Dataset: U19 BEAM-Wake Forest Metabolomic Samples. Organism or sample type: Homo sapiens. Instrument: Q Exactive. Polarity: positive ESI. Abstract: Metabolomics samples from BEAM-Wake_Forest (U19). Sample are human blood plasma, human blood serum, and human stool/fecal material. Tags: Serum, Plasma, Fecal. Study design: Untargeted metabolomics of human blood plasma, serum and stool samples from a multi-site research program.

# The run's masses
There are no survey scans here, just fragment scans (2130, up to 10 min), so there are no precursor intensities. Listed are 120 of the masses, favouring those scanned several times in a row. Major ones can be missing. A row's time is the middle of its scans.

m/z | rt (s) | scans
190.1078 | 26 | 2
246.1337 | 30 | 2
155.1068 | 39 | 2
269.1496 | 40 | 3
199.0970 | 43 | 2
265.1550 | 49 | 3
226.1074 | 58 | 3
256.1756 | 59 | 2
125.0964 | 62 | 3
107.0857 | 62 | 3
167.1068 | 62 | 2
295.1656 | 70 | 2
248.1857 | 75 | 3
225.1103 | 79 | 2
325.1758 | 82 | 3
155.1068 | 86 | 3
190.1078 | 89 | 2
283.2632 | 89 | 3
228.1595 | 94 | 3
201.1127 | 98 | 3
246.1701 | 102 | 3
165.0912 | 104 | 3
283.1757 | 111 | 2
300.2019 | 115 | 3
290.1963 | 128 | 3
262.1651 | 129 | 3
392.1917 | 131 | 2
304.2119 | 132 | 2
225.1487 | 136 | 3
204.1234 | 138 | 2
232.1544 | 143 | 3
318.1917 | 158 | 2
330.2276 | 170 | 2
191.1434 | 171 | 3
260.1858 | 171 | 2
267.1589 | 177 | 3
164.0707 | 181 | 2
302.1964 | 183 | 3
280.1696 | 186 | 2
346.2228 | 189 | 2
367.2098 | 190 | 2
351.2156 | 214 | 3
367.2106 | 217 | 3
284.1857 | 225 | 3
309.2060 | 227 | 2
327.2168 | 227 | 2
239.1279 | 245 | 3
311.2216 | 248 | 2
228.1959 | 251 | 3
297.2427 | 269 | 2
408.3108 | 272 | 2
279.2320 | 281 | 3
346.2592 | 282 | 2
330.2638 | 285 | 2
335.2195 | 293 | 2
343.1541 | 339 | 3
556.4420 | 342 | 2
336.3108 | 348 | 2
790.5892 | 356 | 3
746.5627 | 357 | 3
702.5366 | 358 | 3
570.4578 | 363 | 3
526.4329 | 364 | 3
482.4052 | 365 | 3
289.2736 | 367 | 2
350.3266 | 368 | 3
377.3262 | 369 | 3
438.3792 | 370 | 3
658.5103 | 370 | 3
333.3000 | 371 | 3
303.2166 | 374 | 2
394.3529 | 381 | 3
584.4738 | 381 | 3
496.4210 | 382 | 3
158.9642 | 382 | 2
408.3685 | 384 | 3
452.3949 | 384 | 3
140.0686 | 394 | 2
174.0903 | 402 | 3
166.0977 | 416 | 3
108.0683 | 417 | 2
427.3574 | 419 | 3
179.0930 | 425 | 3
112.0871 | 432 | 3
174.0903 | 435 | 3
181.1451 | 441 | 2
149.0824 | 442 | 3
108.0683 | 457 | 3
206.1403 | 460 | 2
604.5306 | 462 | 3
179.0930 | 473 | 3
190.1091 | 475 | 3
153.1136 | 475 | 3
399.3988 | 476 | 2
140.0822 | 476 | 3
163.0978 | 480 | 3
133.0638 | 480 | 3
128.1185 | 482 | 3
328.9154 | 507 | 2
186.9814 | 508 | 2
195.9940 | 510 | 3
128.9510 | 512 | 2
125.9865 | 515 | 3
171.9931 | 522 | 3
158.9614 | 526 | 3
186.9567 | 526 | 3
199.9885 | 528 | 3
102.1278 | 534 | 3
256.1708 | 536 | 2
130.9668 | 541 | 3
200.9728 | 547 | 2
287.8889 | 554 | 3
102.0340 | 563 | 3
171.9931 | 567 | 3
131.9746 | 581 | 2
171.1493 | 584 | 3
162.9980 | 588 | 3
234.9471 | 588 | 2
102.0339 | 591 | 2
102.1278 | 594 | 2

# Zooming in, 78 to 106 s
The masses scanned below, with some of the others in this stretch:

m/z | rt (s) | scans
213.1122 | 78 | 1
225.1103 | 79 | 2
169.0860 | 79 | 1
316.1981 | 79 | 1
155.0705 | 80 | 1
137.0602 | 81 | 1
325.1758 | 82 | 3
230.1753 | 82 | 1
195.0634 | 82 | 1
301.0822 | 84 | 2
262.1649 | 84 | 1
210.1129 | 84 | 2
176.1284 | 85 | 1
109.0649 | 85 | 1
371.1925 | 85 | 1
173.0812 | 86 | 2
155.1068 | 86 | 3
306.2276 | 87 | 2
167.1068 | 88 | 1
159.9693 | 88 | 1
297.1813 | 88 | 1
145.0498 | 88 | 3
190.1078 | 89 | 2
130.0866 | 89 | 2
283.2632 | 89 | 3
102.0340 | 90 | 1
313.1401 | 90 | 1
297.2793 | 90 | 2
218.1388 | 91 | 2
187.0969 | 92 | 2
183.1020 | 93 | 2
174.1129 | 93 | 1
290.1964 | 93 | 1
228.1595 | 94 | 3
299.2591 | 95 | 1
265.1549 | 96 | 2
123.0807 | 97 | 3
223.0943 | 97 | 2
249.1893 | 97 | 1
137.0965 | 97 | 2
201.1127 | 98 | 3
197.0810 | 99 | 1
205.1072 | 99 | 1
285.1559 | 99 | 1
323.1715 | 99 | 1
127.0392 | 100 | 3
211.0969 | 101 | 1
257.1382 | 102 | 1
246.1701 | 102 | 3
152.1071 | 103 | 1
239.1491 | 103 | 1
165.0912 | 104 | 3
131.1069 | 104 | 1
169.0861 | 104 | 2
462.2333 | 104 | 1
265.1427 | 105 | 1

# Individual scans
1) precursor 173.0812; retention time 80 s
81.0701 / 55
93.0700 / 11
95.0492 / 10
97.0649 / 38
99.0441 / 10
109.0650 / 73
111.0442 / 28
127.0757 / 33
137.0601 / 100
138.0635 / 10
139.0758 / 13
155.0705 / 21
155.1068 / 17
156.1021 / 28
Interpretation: Composition C8H13O4+; not identified further. Estimated probability 1.00.
Fragment ions: 81.0701 = C6H9+ loss of C2H4O4; 93.0700 = C7H9+ loss of CH4O4; 95.0492 = C6H7O+ loss of C2H6O3; 97.0649 = C6H9O+ loss of C2H4O3; 99.0441 = C5H7O2+ loss of C3H6O2; 109.0650 = C7H9O+ loss of CH2O2 + H2O; 111.0442 = C6H7O2+ loss of C2H6O2; 127.0757 = C7H11O2+ loss of CH2O2; 137.0601 = C8H9O2+ loss of 2 H2O; 155.0705 = C8H11O3+ loss of H2O

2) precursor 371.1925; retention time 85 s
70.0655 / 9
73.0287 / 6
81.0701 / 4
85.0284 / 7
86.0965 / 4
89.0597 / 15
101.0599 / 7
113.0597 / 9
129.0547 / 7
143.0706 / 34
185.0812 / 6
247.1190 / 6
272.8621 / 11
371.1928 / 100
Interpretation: Tentative composition C16H27N4O6+. This scan alone may not settle the call. Estimated probability 0.76.
Fragment ions: 70.0655 = C4H8N+; 73.0287 = C3H5O2+; 81.0701 = C6H9+; 85.0284 = C4H5O2+; 86.0965 = C5H12N+; 89.0597 = C4H9O2+; 101.0599 = C5H9O2+; 113.0597 = C6H9O2+; 129.0547 = C6H9O3+; 143.0706 = C7H11O3+; 185.0812 = C9H13O4+; 247.1190 = C11H19O6+; 371.1928 = C16H27N4O6+ precursor

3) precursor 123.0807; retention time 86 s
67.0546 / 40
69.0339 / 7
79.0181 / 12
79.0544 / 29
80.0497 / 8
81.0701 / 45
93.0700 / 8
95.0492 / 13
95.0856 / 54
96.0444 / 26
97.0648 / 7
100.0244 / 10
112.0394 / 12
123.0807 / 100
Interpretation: C8H11O+; most likely C8H10O as [M+H]+. No structure assigned. Estimated probability 0.83.
Fragment ions: 67.0546 = C5H7+ loss of C3H4O; 69.0339 = C4H5O+ loss of C4H6; 79.0181 = C5H3O+ loss of C3H8; 79.0544 = C6H7+ loss of C2H4O; 81.0701 = C6H9+ loss of C2H2O; 93.0700 = C7H9+ loss of CH2O; 95.0492 = C6H7O+ loss of C2H4; 95.0856 = C7H11+ loss of CO; 97.0648 = C6H9O+ loss of C2H2; 123.0807 = C8H11O+ precursor

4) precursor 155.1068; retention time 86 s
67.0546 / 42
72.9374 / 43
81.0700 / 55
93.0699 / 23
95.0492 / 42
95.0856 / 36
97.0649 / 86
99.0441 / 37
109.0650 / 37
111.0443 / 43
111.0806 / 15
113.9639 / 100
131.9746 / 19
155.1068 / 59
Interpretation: Composition C9H15O2+; not identified further. May be an in-source fragment. Estimated probability 1.00.
Fragment ions: 67.0546 = C5H7+ loss of C4H8O2; 81.0700 = C6H9+ loss of C3H6O2; 93.0699 = C7H9+ loss of C2H6O2; 95.0492 = C6H7O+ loss of C3H8O; 95.0856 = C7H11+ loss of C2H4O2; 97.0649 = C6H9O+ loss of C3H6O; 99.0441 = C5H7O2+ loss of C4H8; 109.0650 = C7H9O+ loss of C2H6O; 111.0443 = C6H7O2+ loss of C3H8; 111.0806 = C7H11O+ loss of C2H4O; 155.1068 = C9H15O2+ precursor

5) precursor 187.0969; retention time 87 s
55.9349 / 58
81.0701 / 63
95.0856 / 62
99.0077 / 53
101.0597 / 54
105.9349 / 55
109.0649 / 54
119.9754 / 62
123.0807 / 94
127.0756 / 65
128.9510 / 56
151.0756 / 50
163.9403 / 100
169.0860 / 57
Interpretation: Composition C9H15O4+; not identified further. Estimated probability 0.94.
Fragment ions: 81.0701 = C6H9+; 95.0856 = C7H11+ loss of C2H4O4; 99.0077 = C4H3O3+ loss of C5H12O; 101.0597 = C5H9O2+ loss of C4H6O2; 109.0649 = C7H9O+ loss of C2H6O3; 123.0807 = C8H11O+ loss of CH2O2 + H2O; 127.0756 = C7H11O2+ loss of C2H4O2; 151.0756 = C9H11O2+ loss of 2 H2O; 169.0860 = C9H13O3+ loss of H2O

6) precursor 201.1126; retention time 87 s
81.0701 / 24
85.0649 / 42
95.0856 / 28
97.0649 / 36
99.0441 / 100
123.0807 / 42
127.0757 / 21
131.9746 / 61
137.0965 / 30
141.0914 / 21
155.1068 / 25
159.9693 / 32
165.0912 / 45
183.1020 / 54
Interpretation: C10H17O4+; most likely C10H16O4 as [M+H]+. No structure assigned. Estimated probability 0.85.
Candidates for C10H16O4 [M+H]+, with the chance of each: 6,9-dioxo-decanoic acid, CC(=O)CCC(=O)CCCCC(=O)O, p=0.30; something else, p=0.70
Fragment ions: 81.0701 = C6H9+; 85.0649 = C5H9O+; 95.0856 = C7H11+; 97.0649 = C6H9O+; 99.0441 = C5H7O2+; 123.0807 = C8H11O+ loss of C2H6O3; 127.0757 = C7H11O2+ loss of C3H6O2; 137.0965 = C9H13O+ loss of CH2O2 + H2O; 141.0914 = C8H13O2+ loss of C2H4O2; 155.1068 = C9H15O2+ loss of CH2O2; 165.0912 = C10H13O2+ loss of 2 H2O; 183.1020 = C10H15O3+ loss of H2O

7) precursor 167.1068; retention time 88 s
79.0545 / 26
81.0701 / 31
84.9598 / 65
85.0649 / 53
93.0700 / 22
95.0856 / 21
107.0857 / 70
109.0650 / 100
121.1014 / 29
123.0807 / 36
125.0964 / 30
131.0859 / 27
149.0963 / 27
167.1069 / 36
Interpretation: Composition C10H15O2+; not identified further. Estimated probability 1.00.
Fragment ions: 79.0545 = C6H7+ loss of C4H8O2; 81.0701 = C6H9+ loss of C4H6O2; 85.0649 = C5H9O+ loss of C5H6O; 93.0700 = C7H9+ loss of C3H6O2; 95.0856 = C7H11+ loss of C3H4O2; 107.0857 = C8H11+ loss of C2H4O2; 109.0650 = C7H9O+ loss of C3H6O; 121.1014 = C9H13+ loss of CH2O2; 123.0807 = C8H11O+ loss of C2H4O; 125.0964 = C8H13O+ loss of C2H2O; 131.0859 = C10H11+ loss of 2 H2O; 149.0963 = C10H13O+ loss of H2O; 167.1069 = C10H15O2+ precursor

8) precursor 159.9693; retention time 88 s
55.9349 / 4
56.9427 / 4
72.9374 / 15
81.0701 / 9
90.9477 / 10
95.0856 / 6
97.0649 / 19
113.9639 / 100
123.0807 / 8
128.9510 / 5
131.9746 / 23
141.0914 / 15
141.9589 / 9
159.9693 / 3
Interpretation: Reads as inorganic or metal-containing ion. Estimated probability 0.80.

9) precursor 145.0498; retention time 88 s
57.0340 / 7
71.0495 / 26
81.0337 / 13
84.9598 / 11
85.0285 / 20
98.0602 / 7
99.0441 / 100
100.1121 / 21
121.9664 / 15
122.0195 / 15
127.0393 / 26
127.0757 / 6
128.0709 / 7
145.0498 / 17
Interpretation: Composition C6H9O4+; not identified further. Estimated probability 1.00.
Fragment ions: 57.0340 = C3H5O+ loss of C3H4O3; 71.0495 = C4H7O+ loss of C2H2O3; 81.0337 = C5H5O+ loss of CH2O2 + H2O; 85.0285 = C4H5O2+ loss of C2H4O2; 99.0441 = C5H7O2+ loss of CH2O2; 127.0393 = C6H7O3+ loss of H2O; 145.0498 = C6H9O4+ precursor

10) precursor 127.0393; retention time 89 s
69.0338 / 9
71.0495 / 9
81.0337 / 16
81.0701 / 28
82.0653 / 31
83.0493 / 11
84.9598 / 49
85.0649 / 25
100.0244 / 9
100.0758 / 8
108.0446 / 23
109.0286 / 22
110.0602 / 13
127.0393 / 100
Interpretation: Tentative composition C6H7O3+. This scan alone may not settle the call. Much of the strong signal is not assigned to this ion.

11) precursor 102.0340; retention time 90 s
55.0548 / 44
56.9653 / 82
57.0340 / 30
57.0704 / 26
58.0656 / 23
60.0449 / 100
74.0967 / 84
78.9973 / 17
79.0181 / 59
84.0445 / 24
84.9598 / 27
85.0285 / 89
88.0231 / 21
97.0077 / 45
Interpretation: No formula scored well. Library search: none.

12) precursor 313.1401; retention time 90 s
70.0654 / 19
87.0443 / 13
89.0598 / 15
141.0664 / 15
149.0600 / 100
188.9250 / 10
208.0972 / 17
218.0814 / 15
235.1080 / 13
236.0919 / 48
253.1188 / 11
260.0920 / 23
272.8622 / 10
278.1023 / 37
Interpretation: C14H21N2O6+; most likely C14H17NO6 as [M+NH4]+. No structure assigned. Estimated probability 0.75.
Fragment ions: 70.0654 = C4H8N+; 87.0443 = C4H7O2+; 89.0598 = C4H9O2+; 141.0664 = C6H9N2O2+; 149.0600 = C9H9O2+; 208.0972 = C11H14NO3+; 218.0814 = C12H12NO3+; 235.1080 = C12H15N2O3+ loss of C2H6O3; 236.0919 = C12H14NO4+ loss of C2H7NO2; 253.1188 = C12H17N2O4+ loss of C2H4O2; 260.0920 = C14H14NO4+ loss of 2 H2O + NH3; 278.1023 = C14H16NO5+ loss of H2O + NH3

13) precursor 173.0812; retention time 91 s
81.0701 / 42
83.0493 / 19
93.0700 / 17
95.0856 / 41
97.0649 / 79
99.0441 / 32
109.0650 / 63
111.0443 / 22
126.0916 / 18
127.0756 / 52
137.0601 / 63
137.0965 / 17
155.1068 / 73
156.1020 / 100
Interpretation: C8H13O4+; most likely C8H12O4 as [M+H]+. No structure assigned. Estimated probability 0.80.
Fragment ions: 81.0701 = C6H9+ loss of C2H4O4; 83.0493 = C5H7O+ loss of C3H6O3; 93.0700 = C7H9+ loss of CH4O4; 95.0856 = C7H11+ loss of CH2O4; 97.0649 = C6H9O+ loss of C2H4O3; 99.0441 = C5H7O2+ loss of C3H6O2; 109.0650 = C7H9O+ loss of CH2O2 + H2O; 111.0443 = C6H7O2+ loss of C2H6O2; 127.0756 = C7H11O2+ loss of CH2O2; 137.0601 = C8H9O2+ loss of 2 H2O

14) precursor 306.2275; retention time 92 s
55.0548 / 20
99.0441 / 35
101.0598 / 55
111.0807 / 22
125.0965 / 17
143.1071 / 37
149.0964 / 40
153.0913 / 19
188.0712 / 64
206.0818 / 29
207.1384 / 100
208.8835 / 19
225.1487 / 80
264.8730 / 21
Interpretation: C15H32NO5+; most likely C15H28O5 as [M+NH4]+. No structure assigned. Estimated probability 0.75.
Fragment ions: 55.0548 = C4H7+; 99.0441 = C5H7O2+; 101.0598 = C5H9O2+; 111.0807 = C7H11O+; 125.0965 = C8H13O+; 143.1071 = C8H15O2+; 149.0964 = C10H13O+; 153.0913 = C9H13O2+; 207.1384 = C13H19O2+; 225.1487 = C13H21O3+

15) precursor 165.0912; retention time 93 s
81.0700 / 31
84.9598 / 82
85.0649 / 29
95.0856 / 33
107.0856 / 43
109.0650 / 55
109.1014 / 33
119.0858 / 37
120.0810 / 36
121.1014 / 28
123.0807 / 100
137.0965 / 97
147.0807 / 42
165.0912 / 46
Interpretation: Neutral losses: H2O to 147.0807, CO to 137.0965, C2H2O to 123.0807, CH2O2 to 119.0858. By mass alone: 137.0965 C9H13O+, 123.0807 C8H11O+, 121.1014 C9H13+, 120.0810 C8H10N+, 119.0858 C9H11+, 109.1014 C8H13+, 109.0650 C7H9O+, 107.0856 C8H11+, 95.0856 C7H11+, 85.0649 C5H9O+, 81.0700 C6H9+. No formula scored well. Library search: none.

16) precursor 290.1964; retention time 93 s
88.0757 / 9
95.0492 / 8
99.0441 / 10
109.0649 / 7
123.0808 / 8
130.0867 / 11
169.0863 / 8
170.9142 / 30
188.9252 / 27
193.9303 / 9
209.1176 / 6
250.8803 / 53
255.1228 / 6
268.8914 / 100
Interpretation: Tentative composition C14H28NO5+. This scan alone may not settle the call. Much of the strong signal is not assigned to this ion.

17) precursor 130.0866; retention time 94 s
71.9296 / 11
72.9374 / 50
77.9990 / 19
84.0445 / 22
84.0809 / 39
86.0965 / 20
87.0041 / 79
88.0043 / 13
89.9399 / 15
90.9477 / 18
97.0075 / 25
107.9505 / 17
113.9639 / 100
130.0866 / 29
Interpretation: C6H12NO2+; most likely C6H11NO2 as [M+H]+. No structure assigned. Much of the strong signal is not assigned to this ion.

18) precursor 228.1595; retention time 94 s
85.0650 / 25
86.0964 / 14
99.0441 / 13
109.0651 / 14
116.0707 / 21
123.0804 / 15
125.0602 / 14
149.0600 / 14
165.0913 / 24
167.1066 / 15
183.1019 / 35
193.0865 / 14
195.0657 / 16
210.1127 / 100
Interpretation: Tentative composition C12H22NO3+. Estimated probability 0.88.
Fragment ions: 85.0650 = C5H9O+; 99.0441 = C5H7O2+; 109.0651 = C7H9O+; 123.0804 = C8H11O+; 125.0602 = C7H9O2+; 165.0913 = C10H13O2+; 167.1066 = C10H15O2+ loss of C2H7NO; 183.1019 = C10H15O3+ loss of C2H7N

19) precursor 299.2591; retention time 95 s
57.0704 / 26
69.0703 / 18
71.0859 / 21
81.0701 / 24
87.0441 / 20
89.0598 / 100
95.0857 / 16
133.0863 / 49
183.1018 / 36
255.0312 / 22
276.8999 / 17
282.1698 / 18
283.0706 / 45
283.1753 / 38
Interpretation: By mass alone: 133.0863 C6H13O3+, 95.0857 C7H11+, 89.0598 C4H9O2+, 87.0441 C4H7O2+, 81.0701 C6H9+, 71.0859 C5H11+, 69.0703 C5H9+, 57.0704 C4H9+. No formula scored well. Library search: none.

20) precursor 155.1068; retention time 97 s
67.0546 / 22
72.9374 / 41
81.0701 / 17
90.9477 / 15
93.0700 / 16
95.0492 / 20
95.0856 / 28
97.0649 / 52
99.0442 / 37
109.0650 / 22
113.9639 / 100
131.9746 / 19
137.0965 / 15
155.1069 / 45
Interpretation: C9H15O2+; most likely C9H14O2 as [M+H]+. No structure assigned. Estimated probability 0.97.
Fragment ions: 67.0546 = C5H7+ loss of C4H8O2; 81.0701 = C6H9+ loss of C3H6O2; 93.0700 = C7H9+ loss of C2H6O2; 95.0492 = C6H7O+ loss of C3H8O; 95.0856 = C7H11+ loss of C2H4O2; 97.0649 = C6H9O+ loss of C3H6O; 99.0442 = C5H7O2+ loss of C4H8; 109.0650 = C7H9O+ loss of C2H6O; 137.0965 = C9H13O+ loss of H2O; 155.1069 = C9H15O2+ precursor

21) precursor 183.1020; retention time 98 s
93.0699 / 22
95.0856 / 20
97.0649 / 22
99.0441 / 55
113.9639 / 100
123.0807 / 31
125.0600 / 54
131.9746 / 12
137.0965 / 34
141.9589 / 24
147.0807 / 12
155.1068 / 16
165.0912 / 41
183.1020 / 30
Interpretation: C10H15O3+; most likely C10H14O3 as [M+H]+. No structure assigned. Estimated probability 0.85.
Fragment ions: 93.0699 = C7H9+ loss of C3H6O3; 95.0856 = C7H11+ loss of C3H4O3; 97.0649 = C6H9O+ loss of C4H6O2; 99.0441 = C5H7O2+ loss of C5H8O; 123.0807 = C8H11O+ loss of C2H4O2; 125.0600 = C7H9O2+ loss of C3H6O; 137.0965 = C9H13O+ loss of CH2O2; 147.0807 = C10H11O+ loss of 2 H2O; 155.1068 = C9H15O2+ loss of CO; 165.0912 = C10H13O2+ loss of H2O; 183.1020 = C10H15O3+ precursor

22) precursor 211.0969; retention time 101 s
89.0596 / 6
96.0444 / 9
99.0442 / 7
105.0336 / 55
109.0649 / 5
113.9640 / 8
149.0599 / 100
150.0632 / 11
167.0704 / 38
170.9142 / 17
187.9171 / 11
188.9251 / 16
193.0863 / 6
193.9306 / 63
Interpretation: C11H15O4+; most likely C11H14O4 as [M+H]+. No structure assigned. Estimated probability 0.74.
Fragment ions: 89.0596 = C4H9O2+; 99.0442 = C5H7O2+; 105.0336 = C7H5O+; 109.0649 = C7H9O+; 149.0599 = C9H9O2+ loss of C2H6O2; 167.0704 = C9H11O3+ loss of C2H4O; 193.0863 = C11H13O3+ loss of H2O

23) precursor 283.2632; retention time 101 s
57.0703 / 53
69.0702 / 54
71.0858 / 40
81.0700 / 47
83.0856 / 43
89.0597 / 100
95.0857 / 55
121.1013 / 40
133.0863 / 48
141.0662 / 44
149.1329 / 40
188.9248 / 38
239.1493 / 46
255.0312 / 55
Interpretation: By mass alone: 95.0857 C7H11+, 89.0597 C4H9O2+, 83.0856 C6H11+, 81.0700 C6H9+, 71.0858 C5H11+, 69.0702 C5H9+, 57.0703 C4H9+. No formula scored well. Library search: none.

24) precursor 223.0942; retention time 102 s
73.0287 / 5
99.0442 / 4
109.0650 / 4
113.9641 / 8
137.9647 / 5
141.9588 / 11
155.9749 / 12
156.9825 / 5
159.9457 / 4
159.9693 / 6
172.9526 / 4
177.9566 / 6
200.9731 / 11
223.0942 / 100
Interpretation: This mass peaks at the same time as that of scan 6, and together they fit one molecule, C10H16O4, as [M+H]+ there and [M+Na]+ here. That would make the ion C10H16NaO4+.

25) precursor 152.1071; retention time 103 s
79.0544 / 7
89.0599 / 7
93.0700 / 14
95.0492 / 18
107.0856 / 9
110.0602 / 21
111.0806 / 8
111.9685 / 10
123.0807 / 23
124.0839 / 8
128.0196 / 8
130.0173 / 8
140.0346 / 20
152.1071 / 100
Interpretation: Composition C9H14NO+; not identified further. Estimated probability 0.99.
Fragment ions: 79.0544 = C6H7+ loss of C3H7NO; 93.0700 = C7H9+ loss of C2H5NO; 95.0492 = C6H7O+ loss of C3H7N; 107.0856 = C8H11+ loss of CH3NO; 110.0602 = C6H8NO+ loss of C3H6; 111.0806 = C7H11O+ loss of C2H3N; 123.0807 = C8H11O+ loss of CH3N; 152.1071 = C9H14NO+ precursor

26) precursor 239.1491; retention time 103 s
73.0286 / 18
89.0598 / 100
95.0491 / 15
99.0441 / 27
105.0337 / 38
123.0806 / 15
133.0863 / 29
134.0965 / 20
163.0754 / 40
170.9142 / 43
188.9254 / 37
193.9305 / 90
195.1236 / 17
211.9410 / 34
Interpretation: By mass alone: 134.0965 C9H12N+, 133.0863 C6H13O3+, 89.0598 C4H9O2+. No formula scored well. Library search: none.

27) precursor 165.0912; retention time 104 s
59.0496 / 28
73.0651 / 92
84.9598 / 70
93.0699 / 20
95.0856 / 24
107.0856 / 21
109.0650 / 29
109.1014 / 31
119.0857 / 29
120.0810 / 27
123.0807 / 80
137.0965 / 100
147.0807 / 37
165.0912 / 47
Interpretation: The ion is best explained as C10H13O2+.
Fragment ions: 59.0496 = C3H7O+; 73.0651 = C4H9O+ loss of C6H4O; 93.0699 = C7H9+ loss of C3H4O2; 95.0856 = C7H11+ loss of C3H2O2; 107.0856 = C8H11+ loss of C2H2O2; 109.0650 = C7H9O+ loss of C3H4O; 109.1014 = C8H13+ loss of C2O2; 119.0857 = C9H11+ loss of CH2O2; 123.0807 = C8H11O+ loss of C2H2O; 137.0965 = C9H13O+ loss of CO; 147.0807 = C10H11O+ loss of H2O; 165.0912 = C10H13O2+ precursor

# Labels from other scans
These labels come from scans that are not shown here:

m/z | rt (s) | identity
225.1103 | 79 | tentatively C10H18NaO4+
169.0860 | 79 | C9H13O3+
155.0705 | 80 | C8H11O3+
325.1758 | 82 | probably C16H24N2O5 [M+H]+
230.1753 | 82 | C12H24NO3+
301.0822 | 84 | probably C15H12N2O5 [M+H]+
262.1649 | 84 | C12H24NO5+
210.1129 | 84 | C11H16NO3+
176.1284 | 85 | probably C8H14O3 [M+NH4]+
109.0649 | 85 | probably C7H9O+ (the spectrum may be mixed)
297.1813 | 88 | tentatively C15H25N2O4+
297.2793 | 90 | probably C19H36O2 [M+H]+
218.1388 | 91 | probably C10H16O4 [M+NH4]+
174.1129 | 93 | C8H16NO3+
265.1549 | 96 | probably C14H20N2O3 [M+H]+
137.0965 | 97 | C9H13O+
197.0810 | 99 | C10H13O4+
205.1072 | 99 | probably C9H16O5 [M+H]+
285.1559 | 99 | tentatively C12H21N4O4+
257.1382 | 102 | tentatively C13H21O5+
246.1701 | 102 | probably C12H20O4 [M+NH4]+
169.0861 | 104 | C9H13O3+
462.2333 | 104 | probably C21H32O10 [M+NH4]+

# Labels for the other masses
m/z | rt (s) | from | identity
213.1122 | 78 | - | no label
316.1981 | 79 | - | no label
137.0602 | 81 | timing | probably [M+H-2H2O]+ of the molecule that gives 173.0812 (C8H12O4)
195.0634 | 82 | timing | probably [M+Na]+ of the molecule that gives 173.0812 (C8H12O4)
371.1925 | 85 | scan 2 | tentatively C16H27N4O6+
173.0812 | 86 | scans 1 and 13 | probably C8H12O4 [M+H]+
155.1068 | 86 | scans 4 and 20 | probably C9H14O2 [M+H]+
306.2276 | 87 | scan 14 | probably C15H28O5 [M+NH4]+
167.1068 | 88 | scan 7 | C10H15O2+
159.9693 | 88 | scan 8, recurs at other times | probably an inorganic or metal-containing ion (perhaps background, or a peak's tail)
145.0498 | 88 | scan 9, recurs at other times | C6H9O4+ (perhaps background, or a peak's tail)
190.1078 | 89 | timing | probably [M+NH4]+ of the molecule that gives 173.0812 (C8H12O4)
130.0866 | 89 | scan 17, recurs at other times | probably C6H11NO2 [M+H]+ (the spectrum may be mixed) (perhaps background, or a peak's tail)
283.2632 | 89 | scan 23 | no label
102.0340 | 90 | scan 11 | no label
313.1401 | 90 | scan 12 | probably C14H17NO6 [M+NH4]+
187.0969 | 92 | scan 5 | C9H15O4+
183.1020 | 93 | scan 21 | probably C10H14O3 [M+H]+
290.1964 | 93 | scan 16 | tentatively C14H28NO5+ (the spectrum may be mixed)
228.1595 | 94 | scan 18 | tentatively C12H22NO3+
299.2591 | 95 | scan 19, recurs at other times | no label (perhaps background, or a peak's tail)
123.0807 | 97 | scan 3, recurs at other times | probably C8H10O [M+H]+ (perhaps background, or a peak's tail)
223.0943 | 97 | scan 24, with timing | probably [M+Na]+ of the molecule that gives 201.1127 (C10H16O4)
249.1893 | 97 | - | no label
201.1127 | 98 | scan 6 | probably C10H16O4 [M+H]+
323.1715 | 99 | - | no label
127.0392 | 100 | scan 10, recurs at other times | tentatively C6H7O3+ (the spectrum may be mixed) (perhaps background, or a peak's tail)
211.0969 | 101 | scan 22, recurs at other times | probably C11H14O4 [M+H]+ (perhaps background, or a peak's tail)
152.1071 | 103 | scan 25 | C9H14NO+
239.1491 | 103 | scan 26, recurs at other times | no label (perhaps background, or a peak's tail)
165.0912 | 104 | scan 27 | C10H13O2+
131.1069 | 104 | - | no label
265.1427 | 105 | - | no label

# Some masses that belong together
- At 86 s, 4 masses probably come from one molecule, C8H12O4: 173.0812 [M+H]+, 195.0634 [M+Na]+, 190.1078 [M+NH4]+ and 137.0602 [M+H-2H2O]+.
- At 98 s, 2 masses probably come from one molecule, C10H16O4: 201.1127 [M+H]+ and 223.0943 [M+Na]+.